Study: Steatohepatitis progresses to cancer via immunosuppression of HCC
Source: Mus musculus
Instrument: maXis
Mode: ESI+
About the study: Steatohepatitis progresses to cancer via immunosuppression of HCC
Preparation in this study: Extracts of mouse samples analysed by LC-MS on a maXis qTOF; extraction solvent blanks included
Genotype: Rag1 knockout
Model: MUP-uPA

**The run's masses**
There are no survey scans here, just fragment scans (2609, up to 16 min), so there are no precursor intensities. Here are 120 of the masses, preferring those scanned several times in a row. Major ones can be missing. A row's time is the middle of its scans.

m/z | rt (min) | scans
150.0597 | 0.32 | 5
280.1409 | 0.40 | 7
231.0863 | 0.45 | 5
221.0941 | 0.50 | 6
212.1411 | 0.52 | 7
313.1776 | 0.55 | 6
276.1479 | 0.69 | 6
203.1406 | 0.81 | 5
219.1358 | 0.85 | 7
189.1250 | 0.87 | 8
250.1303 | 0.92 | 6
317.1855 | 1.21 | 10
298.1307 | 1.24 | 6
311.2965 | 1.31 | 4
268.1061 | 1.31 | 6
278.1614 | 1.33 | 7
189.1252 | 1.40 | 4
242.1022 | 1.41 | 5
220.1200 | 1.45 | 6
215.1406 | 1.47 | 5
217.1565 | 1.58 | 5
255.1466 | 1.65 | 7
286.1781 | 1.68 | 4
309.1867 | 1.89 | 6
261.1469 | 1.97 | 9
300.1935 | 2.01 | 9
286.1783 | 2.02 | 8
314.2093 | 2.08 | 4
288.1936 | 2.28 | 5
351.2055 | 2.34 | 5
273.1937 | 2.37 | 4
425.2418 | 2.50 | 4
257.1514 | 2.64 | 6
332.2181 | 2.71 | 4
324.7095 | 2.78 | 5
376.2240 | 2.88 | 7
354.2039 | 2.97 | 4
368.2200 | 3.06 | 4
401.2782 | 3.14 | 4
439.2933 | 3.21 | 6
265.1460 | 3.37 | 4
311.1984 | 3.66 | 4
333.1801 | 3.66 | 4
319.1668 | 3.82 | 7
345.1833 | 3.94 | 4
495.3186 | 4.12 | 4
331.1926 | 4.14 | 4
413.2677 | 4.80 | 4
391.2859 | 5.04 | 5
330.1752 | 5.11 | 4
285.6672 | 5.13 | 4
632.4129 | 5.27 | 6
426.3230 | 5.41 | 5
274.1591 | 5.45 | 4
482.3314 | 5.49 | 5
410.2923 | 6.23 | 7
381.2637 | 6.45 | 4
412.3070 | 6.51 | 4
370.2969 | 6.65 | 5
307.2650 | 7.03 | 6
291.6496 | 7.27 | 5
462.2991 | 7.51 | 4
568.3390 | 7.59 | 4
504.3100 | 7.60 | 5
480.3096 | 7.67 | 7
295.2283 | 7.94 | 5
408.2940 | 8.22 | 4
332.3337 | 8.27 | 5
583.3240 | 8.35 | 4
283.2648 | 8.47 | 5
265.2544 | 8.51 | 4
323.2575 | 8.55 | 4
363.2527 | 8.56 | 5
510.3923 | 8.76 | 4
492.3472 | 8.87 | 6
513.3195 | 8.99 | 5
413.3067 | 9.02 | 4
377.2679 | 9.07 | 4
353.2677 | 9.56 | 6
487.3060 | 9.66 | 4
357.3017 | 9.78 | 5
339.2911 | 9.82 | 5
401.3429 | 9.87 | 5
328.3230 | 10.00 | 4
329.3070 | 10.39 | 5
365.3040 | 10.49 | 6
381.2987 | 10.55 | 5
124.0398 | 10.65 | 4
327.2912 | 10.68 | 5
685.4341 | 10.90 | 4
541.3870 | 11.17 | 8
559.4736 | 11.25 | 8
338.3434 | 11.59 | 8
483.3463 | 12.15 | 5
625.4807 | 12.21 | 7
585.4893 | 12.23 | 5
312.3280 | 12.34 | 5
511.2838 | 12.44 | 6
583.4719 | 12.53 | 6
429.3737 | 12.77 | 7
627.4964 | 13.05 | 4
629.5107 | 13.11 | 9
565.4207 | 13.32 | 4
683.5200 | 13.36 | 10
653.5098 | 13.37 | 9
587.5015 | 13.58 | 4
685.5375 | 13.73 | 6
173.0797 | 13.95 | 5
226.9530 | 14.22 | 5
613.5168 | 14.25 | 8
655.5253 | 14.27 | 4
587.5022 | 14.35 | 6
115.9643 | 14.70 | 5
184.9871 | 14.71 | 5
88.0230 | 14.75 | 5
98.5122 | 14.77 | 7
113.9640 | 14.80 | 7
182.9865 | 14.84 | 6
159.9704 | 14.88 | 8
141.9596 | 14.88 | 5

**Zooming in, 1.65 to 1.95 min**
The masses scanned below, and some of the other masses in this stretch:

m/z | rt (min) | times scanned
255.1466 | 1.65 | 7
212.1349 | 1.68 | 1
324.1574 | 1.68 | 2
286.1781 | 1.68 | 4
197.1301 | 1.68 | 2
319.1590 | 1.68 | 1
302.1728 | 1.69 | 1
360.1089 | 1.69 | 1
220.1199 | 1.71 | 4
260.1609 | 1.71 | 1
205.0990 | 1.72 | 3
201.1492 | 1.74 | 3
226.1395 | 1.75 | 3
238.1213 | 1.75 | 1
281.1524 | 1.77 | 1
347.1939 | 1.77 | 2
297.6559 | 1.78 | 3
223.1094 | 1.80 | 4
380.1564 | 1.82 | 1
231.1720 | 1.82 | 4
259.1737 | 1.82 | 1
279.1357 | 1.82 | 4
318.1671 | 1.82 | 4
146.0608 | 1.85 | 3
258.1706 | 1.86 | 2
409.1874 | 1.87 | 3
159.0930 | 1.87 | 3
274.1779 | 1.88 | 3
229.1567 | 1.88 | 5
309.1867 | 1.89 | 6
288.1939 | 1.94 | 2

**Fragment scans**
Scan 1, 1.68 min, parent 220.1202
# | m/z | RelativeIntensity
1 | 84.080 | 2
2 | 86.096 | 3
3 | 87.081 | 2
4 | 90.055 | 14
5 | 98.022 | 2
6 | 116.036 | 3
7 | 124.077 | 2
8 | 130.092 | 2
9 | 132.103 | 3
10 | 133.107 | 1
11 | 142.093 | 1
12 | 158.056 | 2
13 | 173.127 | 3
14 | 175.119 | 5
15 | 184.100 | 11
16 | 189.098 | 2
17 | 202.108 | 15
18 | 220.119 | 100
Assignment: The ion is C9H18NO5+. A better scan would help confirm this. Confidence 0.92.
Ranked candidates for C9H17NO5 [M+H]+: pantothenic acid, CC(C)(CO)C(O)C(=O)NCCC(=O)O (0.45); 2-[(2,4-dihydroxy-3,3-dimethylbutanoyl)amino]propanoic acid, CC(NC(=O)C(O)C(C)(C)CO)C(=O)O (0.04); none of these (0.51)
Fragment ions: m/z 84.080 C5H10N+; m/z 86.096 C5H12N+; m/z 87.081 C5H11O+; m/z 90.055 C3H8NO2+; m/z 98.022 C4H4NO2+; m/z 116.036 C4H6NO3+; m/z 124.077 C7H10NO+; m/z 132.103 C6H14NO2+; m/z 184.100 C9H14NO3+; m/z 202.108 C9H16NO4+; m/z 220.119 precursor

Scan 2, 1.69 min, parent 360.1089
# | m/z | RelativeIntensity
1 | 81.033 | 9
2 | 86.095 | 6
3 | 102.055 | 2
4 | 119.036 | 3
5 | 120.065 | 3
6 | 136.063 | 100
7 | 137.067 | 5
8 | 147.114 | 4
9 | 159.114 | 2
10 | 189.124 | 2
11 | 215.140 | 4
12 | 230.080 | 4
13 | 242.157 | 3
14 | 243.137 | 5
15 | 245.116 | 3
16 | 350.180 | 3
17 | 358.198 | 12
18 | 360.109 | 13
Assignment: Likely formula C12H18N5O6P ([M+H]+, ion C12H19N5O6P+). Confidence 0.87.
Ranked candidates for C12H18N5O6P [M+H]+: CCOP(=O)(O)OCC1OC(n2cnc3c(N)ncnc32)CC1O (0.44); none of these (0.56)

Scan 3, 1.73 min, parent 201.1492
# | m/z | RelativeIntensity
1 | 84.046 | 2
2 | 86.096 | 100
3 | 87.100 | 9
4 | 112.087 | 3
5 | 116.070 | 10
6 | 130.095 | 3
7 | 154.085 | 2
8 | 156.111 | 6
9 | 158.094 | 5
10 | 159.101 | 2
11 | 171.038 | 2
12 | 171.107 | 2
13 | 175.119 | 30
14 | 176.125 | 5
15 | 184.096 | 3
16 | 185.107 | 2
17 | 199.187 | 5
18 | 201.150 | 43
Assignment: No formula scored well. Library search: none.

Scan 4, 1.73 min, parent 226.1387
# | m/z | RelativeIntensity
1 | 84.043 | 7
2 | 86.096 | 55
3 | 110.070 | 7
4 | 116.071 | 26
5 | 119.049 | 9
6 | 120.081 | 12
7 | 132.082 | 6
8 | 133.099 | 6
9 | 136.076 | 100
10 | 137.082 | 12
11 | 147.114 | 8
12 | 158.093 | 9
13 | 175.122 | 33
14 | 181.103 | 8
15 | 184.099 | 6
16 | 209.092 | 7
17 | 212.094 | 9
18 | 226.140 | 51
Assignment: Low-mass fragments fit 86.096 C5H12N+. No formula scored well. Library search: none.

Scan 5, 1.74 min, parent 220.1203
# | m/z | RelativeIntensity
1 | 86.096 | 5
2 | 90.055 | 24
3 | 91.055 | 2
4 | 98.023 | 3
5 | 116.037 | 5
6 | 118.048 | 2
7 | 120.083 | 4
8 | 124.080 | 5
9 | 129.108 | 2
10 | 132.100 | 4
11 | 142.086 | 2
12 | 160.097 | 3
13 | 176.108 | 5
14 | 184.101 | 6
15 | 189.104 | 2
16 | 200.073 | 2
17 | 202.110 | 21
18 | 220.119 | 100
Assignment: [M+H]+ of C9H17NO5; a weak lead is pantothenic acid, CC(C)(CO)C(O)C(=O)NCCC(=O)O or something close to it. Confidence 0.53.
Ranked candidates for C9H17NO5 [M+H]+: pantothenic acid, CC(C)(CO)C(O)C(=O)NCCC(=O)O (0.25); none of these (0.75)
Fragment ions: m/z 86.096 C5H12N+; m/z 90.055 C3H8NO2+; m/z 91.055 C7H7+; m/z 98.023 C4H4NO2+; m/z 120.083 C8H10N+; m/z 142.086 C7H12NO2+; m/z 160.097 C7H14NO3+; m/z 202.110 C9H16NO4+; m/z 220.119 precursor

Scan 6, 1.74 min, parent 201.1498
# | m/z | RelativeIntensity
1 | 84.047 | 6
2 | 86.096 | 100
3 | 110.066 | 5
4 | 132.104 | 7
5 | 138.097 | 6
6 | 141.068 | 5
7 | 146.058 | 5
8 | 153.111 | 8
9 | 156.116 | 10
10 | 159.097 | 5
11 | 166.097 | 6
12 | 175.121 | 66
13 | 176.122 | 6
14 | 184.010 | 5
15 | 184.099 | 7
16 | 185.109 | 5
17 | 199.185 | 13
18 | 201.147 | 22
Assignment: Low-mass fragments fit 132.104 C6H14NO2+. No formula scored well. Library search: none.

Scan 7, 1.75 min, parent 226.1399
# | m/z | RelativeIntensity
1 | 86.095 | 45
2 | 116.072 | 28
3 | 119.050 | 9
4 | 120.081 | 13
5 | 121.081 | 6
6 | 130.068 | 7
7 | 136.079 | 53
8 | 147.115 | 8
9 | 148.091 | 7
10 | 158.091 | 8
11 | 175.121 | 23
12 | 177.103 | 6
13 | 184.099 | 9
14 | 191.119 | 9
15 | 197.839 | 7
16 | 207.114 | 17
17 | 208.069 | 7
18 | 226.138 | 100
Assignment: Precursor loses C6H6 to 148.091. Low-mass fragments fit 86.095 C5H12N+. No formula scored well. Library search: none.

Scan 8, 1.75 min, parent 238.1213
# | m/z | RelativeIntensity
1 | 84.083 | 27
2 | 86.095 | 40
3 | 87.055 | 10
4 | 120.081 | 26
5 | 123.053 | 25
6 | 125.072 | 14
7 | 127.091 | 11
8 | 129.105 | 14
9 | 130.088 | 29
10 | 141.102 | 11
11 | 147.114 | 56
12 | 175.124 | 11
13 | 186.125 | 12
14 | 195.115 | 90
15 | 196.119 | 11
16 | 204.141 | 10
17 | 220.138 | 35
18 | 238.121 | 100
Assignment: Precursor loses HNCO to 195.115. Low-mass fragments fit 87.055 C3H7N2O+, 86.095 C5H12N+, 84.083 C5H10N+. No formula scored well. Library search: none.

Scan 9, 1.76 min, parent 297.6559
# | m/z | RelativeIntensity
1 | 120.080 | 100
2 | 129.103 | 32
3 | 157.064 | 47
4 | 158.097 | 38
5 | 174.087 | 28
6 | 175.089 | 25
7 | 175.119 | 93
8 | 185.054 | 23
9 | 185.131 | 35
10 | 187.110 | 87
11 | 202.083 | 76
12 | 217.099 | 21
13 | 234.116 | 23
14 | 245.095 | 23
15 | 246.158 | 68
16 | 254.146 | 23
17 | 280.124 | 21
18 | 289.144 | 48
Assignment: No formula scored well. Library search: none.

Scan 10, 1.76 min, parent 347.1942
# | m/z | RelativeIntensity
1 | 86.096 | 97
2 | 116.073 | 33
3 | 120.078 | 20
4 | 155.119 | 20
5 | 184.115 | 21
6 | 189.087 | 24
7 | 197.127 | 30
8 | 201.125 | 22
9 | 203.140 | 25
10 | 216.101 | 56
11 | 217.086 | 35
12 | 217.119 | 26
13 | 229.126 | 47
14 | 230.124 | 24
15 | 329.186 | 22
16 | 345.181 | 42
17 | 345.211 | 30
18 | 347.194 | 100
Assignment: Tentative composition C14H27N4O6+. A better scan would help confirm this. Confidence 0.81.
Ranked candidates: Ser-Gln-Leu, CC(C)CC(NC(=O)C(CCC(N)=O)NC(=O)C(N)CO)C(=O)O as [M+H]+ (0.10); Ser-Gln-Ile, CCC(C)C(NC(=O)C(CCC(N)=O)NC(=O)C(N)CO)C(=O)O as [M+H]+ (0.04); COC(=O)C=CC(=O)NCC(NC(=O)C(N)CC(C)C)C(=O)O as [M+NH4]+ (0.03); none of these (0.83)
Fragment ions: m/z 86.096 C5H12N+; m/z 116.073 C5H10NO2+; m/z 120.078 C3H10N3O2+; m/z 155.119 C8H15N2O+; m/z 184.115 C13H14N+; m/z 189.087 C7H13N2O4+; m/z 197.127 C5H17N4O4+; m/z 201.125 C9H17N2O3+; m/z 203.140 C9H19N2O3+; m/z 217.119 C9H17N2O4+; m/z 329.186 C14H25N4O5+; m/z 347.194 precursor

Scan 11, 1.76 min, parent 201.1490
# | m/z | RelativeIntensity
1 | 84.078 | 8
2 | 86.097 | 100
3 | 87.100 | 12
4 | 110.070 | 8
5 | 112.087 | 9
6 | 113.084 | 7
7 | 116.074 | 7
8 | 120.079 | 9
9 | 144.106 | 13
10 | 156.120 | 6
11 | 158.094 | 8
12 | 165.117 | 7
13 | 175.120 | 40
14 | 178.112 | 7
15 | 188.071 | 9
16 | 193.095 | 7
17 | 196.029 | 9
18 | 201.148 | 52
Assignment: No formula scored well. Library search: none.

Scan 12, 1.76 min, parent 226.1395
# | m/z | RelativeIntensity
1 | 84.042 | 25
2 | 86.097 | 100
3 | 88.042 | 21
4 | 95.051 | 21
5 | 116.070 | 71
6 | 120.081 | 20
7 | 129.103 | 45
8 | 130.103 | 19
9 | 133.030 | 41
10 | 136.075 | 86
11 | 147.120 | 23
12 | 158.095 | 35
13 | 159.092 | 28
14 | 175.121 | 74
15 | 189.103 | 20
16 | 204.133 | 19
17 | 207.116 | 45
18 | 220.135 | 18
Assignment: Low-mass fragments fit 116.070 C5H10NO2+, 86.097 C5H12N+. No formula scored well. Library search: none.

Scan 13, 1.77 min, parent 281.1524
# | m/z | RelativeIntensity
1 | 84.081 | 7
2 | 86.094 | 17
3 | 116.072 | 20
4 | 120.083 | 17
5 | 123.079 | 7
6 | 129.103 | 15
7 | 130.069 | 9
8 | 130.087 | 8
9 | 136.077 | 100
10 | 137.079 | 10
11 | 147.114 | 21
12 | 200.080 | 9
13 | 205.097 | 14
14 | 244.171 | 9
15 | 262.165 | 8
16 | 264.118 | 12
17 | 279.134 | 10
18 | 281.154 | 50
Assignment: Tentative composition C14H21N2O4+. Confidence 0.59. Likely class: Carboxylic acids and derivatives.
Ranked candidates for C14H20N2O4 [M+H]+: Tyrosyl-Valine, CC(C)C(NC(=O)C(N)Cc1ccc(O)cc1)C(=O)O (0.13); none of these (0.87)
Fragment ions: m/z 84.081 C5H10N+; m/z 116.072 C5H10NO2+; m/z 120.083 C8H10N+; m/z 129.103 C6H13N2O+; m/z 130.087 C6H12NO2+; m/z 136.077 C8H10NO+; m/z 147.114 C6H15N2O2+; m/z 205.097 C11H13N2O2+; m/z 281.154 precursor

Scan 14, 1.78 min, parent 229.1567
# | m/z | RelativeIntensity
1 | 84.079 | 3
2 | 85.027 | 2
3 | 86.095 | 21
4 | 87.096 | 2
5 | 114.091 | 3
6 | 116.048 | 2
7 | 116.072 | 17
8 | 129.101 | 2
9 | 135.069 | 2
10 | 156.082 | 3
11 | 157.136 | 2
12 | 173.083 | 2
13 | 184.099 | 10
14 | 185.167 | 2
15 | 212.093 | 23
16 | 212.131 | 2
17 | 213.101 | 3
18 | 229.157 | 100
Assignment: Likely formula C11H20N2O3 ([M+H]+, ion C11H21N2O3+). Confidence 0.91. Likely class: Carboxylic acids and derivatives.
Fragment ions: m/z 86.095 C5H12N+; m/z 114.091 C6H12NO+; m/z 116.072 C5H10NO2+; m/z 157.136 C8H17N2O+; m/z 184.099 C9H14NO3+; m/z 185.167 C10H21N2O+; m/z 212.131 C11H18NO3+; m/z 229.157 precursor

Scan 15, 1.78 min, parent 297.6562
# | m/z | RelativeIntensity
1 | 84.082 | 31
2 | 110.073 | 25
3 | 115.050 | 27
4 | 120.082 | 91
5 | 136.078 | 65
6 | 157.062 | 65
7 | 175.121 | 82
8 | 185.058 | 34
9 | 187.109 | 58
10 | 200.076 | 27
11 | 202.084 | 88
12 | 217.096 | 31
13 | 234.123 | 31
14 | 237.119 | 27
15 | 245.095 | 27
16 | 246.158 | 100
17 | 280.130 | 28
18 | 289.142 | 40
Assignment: Low-mass fragments fit 84.082 C5H10N+. No formula scored well. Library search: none.

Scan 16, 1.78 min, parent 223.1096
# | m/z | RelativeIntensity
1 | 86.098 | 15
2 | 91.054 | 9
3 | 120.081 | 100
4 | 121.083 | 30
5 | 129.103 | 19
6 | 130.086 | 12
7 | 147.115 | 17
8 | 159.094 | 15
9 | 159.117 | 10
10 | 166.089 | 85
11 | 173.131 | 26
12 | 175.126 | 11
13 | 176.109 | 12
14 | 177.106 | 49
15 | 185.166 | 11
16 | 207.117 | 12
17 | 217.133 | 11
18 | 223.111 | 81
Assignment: Likely Glycyl-phenylalanine, NCC(=O)NC(Cc1ccccc1)C(=O)O or a close isomer (C11H14N2O3, [M+H]+). Confidence 0.89. Likely class: Carboxylic acids and derivatives.
Fragment ions: m/z 86.098 C5H12N+; m/z 91.054 C7H7+; m/z 120.081 C8H10N+; m/z 130.086 C6H12NO2+; m/z 159.094 C10H11N2+; m/z 166.089 C9H12NO2+; m/z 223.111 precursor

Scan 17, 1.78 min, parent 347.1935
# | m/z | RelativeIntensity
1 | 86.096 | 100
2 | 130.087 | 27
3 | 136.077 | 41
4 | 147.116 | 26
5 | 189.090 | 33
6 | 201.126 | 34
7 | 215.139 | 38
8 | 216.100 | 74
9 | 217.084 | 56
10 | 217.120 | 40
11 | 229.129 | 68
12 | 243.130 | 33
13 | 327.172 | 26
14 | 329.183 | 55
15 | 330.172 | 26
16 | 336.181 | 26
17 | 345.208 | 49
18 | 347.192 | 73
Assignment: Tentative composition C14H27N4O6+. A better scan would help confirm this. Confidence 0.79.
Ranked candidates: Ser-Gln-Leu, CC(C)CC(NC(=O)C(CCC(N)=O)NC(=O)C(N)CO)C(=O)O as [M+H]+ (0.10); Ser-Gln-Ile, CCC(C)C(NC(=O)C(CCC(N)=O)NC(=O)C(N)CO)C(=O)O as [M+H]+ (0.04); COC(=O)C=CC(=O)NCC(NC(=O)C(N)CC(C)C)C(=O)O as [M+NH4]+ (0.03); none of these (0.83)
Fragment ions: m/z 86.096 C5H12N+; m/z 130.087 C6H12NO2+; m/z 136.077 C8H10NO+; m/z 147.116 C11H15+; m/z 189.090 C7H13N2O4+; m/z 201.126 C9H17N2O3+; m/z 215.139 C10H19N2O3+; m/z 216.100 C8H14N3O4+; m/z 217.084 C8H13N2O5+; m/z 217.120 C9H17N2O4+; m/z 229.129 C9H17N4O3+; m/z 243.130 C6H19N4O6+; m/z 329.183 C14H25N4O5+; m/z 347.192 precursor

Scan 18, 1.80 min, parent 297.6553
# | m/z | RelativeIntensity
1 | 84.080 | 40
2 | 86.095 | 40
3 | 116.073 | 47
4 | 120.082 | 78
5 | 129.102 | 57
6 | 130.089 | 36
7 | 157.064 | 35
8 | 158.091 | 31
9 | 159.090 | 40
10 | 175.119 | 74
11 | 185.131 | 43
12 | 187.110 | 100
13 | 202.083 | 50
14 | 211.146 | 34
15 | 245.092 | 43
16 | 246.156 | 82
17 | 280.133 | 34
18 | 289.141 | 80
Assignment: Low-mass fragments fit 86.095 C5H12N+, 84.080 C5H10N+. No formula scored well. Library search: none.

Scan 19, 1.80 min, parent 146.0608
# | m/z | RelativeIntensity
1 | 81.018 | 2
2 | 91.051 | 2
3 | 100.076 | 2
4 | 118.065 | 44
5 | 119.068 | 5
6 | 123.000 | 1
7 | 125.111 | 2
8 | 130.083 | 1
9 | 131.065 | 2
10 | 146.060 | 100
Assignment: The ion is C9H8NO+. A better scan would help confirm this. Confidence 0.98.
Fragment ions: m/z 118.065 C8H8N+; m/z 146.060 precursor

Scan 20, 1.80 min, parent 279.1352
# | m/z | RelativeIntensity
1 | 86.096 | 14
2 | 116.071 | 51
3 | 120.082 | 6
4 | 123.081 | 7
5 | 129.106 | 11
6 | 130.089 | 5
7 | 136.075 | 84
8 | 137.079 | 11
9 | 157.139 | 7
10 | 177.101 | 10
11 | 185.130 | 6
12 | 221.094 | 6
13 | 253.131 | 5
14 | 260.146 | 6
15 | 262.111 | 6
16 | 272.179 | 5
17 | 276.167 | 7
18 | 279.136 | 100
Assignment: Likely formula C14H18N2O4 ([M+H]+, ion C14H19N2O4+). Confidence 0.89. Likely class: Carboxylic acids and derivatives.
Ranked candidates for C14H18N2O4 [M+H]+: tyrosyl-proline, NC(Cc1ccc(O)cc1)C(=O)N1CCCC1C(=O)O (0.14); none of these (0.86)
Fragment ions: m/z 86.096 C5H12N+; m/z 116.071 C5H10NO2+; m/z 120.082 C8H10N+; m/z 123.081 C8H11O+; m/z 136.075 C8H10NO+; m/z 221.094 C11H13N2O3+; m/z 262.111 C14H16NO4+

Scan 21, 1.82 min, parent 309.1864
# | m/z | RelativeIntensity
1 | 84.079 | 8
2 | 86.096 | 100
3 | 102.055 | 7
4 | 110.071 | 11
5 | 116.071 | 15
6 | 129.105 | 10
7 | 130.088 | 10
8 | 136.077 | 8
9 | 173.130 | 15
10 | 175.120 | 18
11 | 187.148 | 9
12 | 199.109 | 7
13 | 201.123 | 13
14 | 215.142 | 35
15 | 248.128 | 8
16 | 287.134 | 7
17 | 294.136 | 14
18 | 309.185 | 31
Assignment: Low-mass fragments fit 116.071 C5H10NO2+, 102.055 C4H8NO2+, 86.096 C5H12N+, 84.079 C5H10N+. No formula scored well. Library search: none.

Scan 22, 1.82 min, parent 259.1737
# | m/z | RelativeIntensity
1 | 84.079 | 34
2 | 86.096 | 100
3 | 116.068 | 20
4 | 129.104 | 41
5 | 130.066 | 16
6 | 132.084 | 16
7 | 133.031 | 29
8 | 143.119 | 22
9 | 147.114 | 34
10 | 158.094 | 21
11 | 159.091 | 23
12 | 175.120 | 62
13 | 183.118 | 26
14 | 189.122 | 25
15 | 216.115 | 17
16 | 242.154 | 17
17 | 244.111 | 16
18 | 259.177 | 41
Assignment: Low-mass fragments fit 86.096 C5H12N+, 84.079 C5H10N+. No formula scored well. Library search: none.

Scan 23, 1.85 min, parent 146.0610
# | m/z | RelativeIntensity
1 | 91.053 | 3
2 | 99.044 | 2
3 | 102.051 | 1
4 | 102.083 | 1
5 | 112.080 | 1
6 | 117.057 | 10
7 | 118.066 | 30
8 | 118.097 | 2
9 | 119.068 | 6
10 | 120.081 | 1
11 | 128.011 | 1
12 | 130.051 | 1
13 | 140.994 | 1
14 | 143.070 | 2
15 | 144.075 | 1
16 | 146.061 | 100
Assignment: The ion is C9H8NO+. A better scan would help confirm this. Confidence 0.98.
Fragment ions: m/z 91.053 C7H7+; m/z 118.066 C8H8N+; m/z 146.061 precursor

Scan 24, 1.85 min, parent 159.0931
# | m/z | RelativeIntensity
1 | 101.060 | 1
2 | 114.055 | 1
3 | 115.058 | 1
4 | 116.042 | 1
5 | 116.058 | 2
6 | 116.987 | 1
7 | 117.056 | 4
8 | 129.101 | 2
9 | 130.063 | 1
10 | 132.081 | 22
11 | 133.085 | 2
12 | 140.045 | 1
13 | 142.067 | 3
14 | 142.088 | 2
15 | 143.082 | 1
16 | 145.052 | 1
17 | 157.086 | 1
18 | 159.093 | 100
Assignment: Likely formula C10H10N2 ([M+H]+, ion C10H11N2+). Confidence 0.88. Likely class: Indoles and derivatives. A better scan would help confirm this.
Ranked candidates for C10H10N2 [M+H]+: 1,2,3,4-tetrahydropyrrolo[2,3-b]indole, c1ccc2c3c([nH]c2c1)NCC3 (0.35); 3-(aziridin-2-yl)-1H-indole, c1ccc2c(C3CN3)c[nH]c2c1 (0.13); 2-(1H-indol-3-yl)ethanimine, N=CCc1c[nH]c2ccccc12 (0.07); none of these (0.45)
Fragment ions: m/z 132.081 C9H10N+; m/z 142.067 C10H8N+

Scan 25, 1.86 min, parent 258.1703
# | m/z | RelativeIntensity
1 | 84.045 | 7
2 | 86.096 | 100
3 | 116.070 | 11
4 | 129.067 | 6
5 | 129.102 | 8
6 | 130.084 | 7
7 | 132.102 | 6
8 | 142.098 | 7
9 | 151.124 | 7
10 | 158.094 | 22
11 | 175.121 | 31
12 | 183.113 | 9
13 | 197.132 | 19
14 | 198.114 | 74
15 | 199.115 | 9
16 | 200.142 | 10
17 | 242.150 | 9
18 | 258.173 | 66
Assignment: Low-mass fragments fit 116.070 C5H10NO2+, 86.096 C5H12N+, 84.045 C4H6NO+. Candidate ion formulas, none certain: C13H24NO4+, score 0.50. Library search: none.

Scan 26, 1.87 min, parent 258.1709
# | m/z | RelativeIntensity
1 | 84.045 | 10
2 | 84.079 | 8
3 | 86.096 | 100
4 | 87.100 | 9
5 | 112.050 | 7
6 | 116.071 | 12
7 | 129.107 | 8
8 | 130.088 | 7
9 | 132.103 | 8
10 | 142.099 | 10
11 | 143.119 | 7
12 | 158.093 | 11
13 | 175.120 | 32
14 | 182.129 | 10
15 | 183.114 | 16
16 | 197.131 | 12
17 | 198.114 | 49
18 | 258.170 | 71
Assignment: Candidate ion formulas, none certain: C13H24NO4+, score 0.51. If right, neutral C13H23NO4, [M+H]+. Assuming C13H24NO4+: fragment formulas: 198.114 C10H16NO3+, 132.103 C6H14NO2+, 130.088 C6H12NO2+, 116.071 C5H10NO2+, 86.096 C5H12N+, 84.079 C5H10N+, 84.045 C4H6NO+. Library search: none.

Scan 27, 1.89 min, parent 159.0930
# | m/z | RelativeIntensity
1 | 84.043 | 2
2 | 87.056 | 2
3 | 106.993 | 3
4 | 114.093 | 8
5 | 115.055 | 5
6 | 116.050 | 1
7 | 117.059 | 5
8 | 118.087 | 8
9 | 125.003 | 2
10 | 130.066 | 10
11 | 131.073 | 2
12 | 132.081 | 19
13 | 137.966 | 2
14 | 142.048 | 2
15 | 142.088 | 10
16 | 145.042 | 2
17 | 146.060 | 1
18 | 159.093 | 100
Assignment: Likely formula C10H10N2 ([M+H]+, ion C10H11N2+). Confidence 0.76.
Ranked candidates for C10H10N2 [M+H]+: 1,5-Naphthalenediamine, Nc1cccc2c(N)cccc12 (0.29); Nicotyrine, Cn1cccc1-c1cccnc1 (0.10); none of these (0.61)
Fragment ions: m/z 115.055 C9H7+; m/z 116.050 C8H6N+; m/z 130.066 C9H8N+; m/z 132.081 C9H10N+; m/z 159.093 precursor

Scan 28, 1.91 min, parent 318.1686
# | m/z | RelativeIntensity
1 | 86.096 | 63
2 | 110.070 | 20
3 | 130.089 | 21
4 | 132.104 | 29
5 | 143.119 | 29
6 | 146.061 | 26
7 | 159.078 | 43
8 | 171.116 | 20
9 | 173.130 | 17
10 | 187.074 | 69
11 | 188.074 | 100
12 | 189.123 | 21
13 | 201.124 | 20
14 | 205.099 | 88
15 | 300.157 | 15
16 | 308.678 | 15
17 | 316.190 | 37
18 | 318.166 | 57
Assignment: Likely formula C13H23N3O6 ([M+H]+, ion C13H24N3O6+). A better scan would help confirm this. Confidence 0.90.
Fragment ions: m/z 86.096 C5H12N+; m/z 110.070 C5H8N3+; m/z 130.089 C6H12NO2+; m/z 132.104 C6H14NO2+; m/z 143.119 C7H15N2O+; m/z 146.061 C9H8NO+; m/z 159.078 C6H11N2O3+; m/z 173.130 C8H17N2O2+; m/z 187.074 C7H11N2O4+; m/z 188.074 C11H10NO2+; m/z 189.123 C8H17N2O3+; m/z 201.124 C9H17N2O3+; m/z 205.099 C11H13N2O2+; m/z 300.157 C13H22N3O5+; m/z 318.166 precursor

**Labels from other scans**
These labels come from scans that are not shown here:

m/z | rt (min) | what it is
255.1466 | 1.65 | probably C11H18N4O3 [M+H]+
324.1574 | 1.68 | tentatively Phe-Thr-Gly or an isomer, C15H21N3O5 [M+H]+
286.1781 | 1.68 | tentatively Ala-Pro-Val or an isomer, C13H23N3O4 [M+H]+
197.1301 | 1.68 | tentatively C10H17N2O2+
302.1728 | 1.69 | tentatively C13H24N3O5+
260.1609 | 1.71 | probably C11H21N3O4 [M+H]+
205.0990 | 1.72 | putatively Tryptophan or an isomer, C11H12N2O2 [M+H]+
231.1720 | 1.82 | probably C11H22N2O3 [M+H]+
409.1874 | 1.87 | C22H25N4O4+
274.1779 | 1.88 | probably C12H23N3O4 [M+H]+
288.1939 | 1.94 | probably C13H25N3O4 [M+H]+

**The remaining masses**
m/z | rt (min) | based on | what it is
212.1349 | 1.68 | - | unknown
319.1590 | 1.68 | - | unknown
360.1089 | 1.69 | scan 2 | probably C12H18N5O6P [M+H]+
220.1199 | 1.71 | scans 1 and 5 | tentatively pantothenic acid or an isomer, C9H17NO5 [M+H]+
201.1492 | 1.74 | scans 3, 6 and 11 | unknown
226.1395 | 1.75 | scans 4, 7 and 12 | unknown
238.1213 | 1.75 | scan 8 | unknown
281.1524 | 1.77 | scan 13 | tentatively C14H21N2O4+
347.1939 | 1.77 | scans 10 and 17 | tentatively C14H27N4O6+
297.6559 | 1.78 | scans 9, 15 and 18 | unknown
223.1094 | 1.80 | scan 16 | likely Glycyl-phenylalanine or an isomer, C11H14N2O3 [M+H]+
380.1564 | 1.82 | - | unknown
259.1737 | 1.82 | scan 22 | unknown
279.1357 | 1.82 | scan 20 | probably C14H18N2O4 [M+H]+
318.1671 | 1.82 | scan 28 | probably C13H23N3O6 [M+H]+
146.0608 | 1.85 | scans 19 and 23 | probably C9H8NO+
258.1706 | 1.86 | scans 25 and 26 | unknown
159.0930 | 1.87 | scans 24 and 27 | probably C10H10N2 [M+H]+
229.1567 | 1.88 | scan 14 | probably C11H20N2O3 [M+H]+
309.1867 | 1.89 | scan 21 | unknown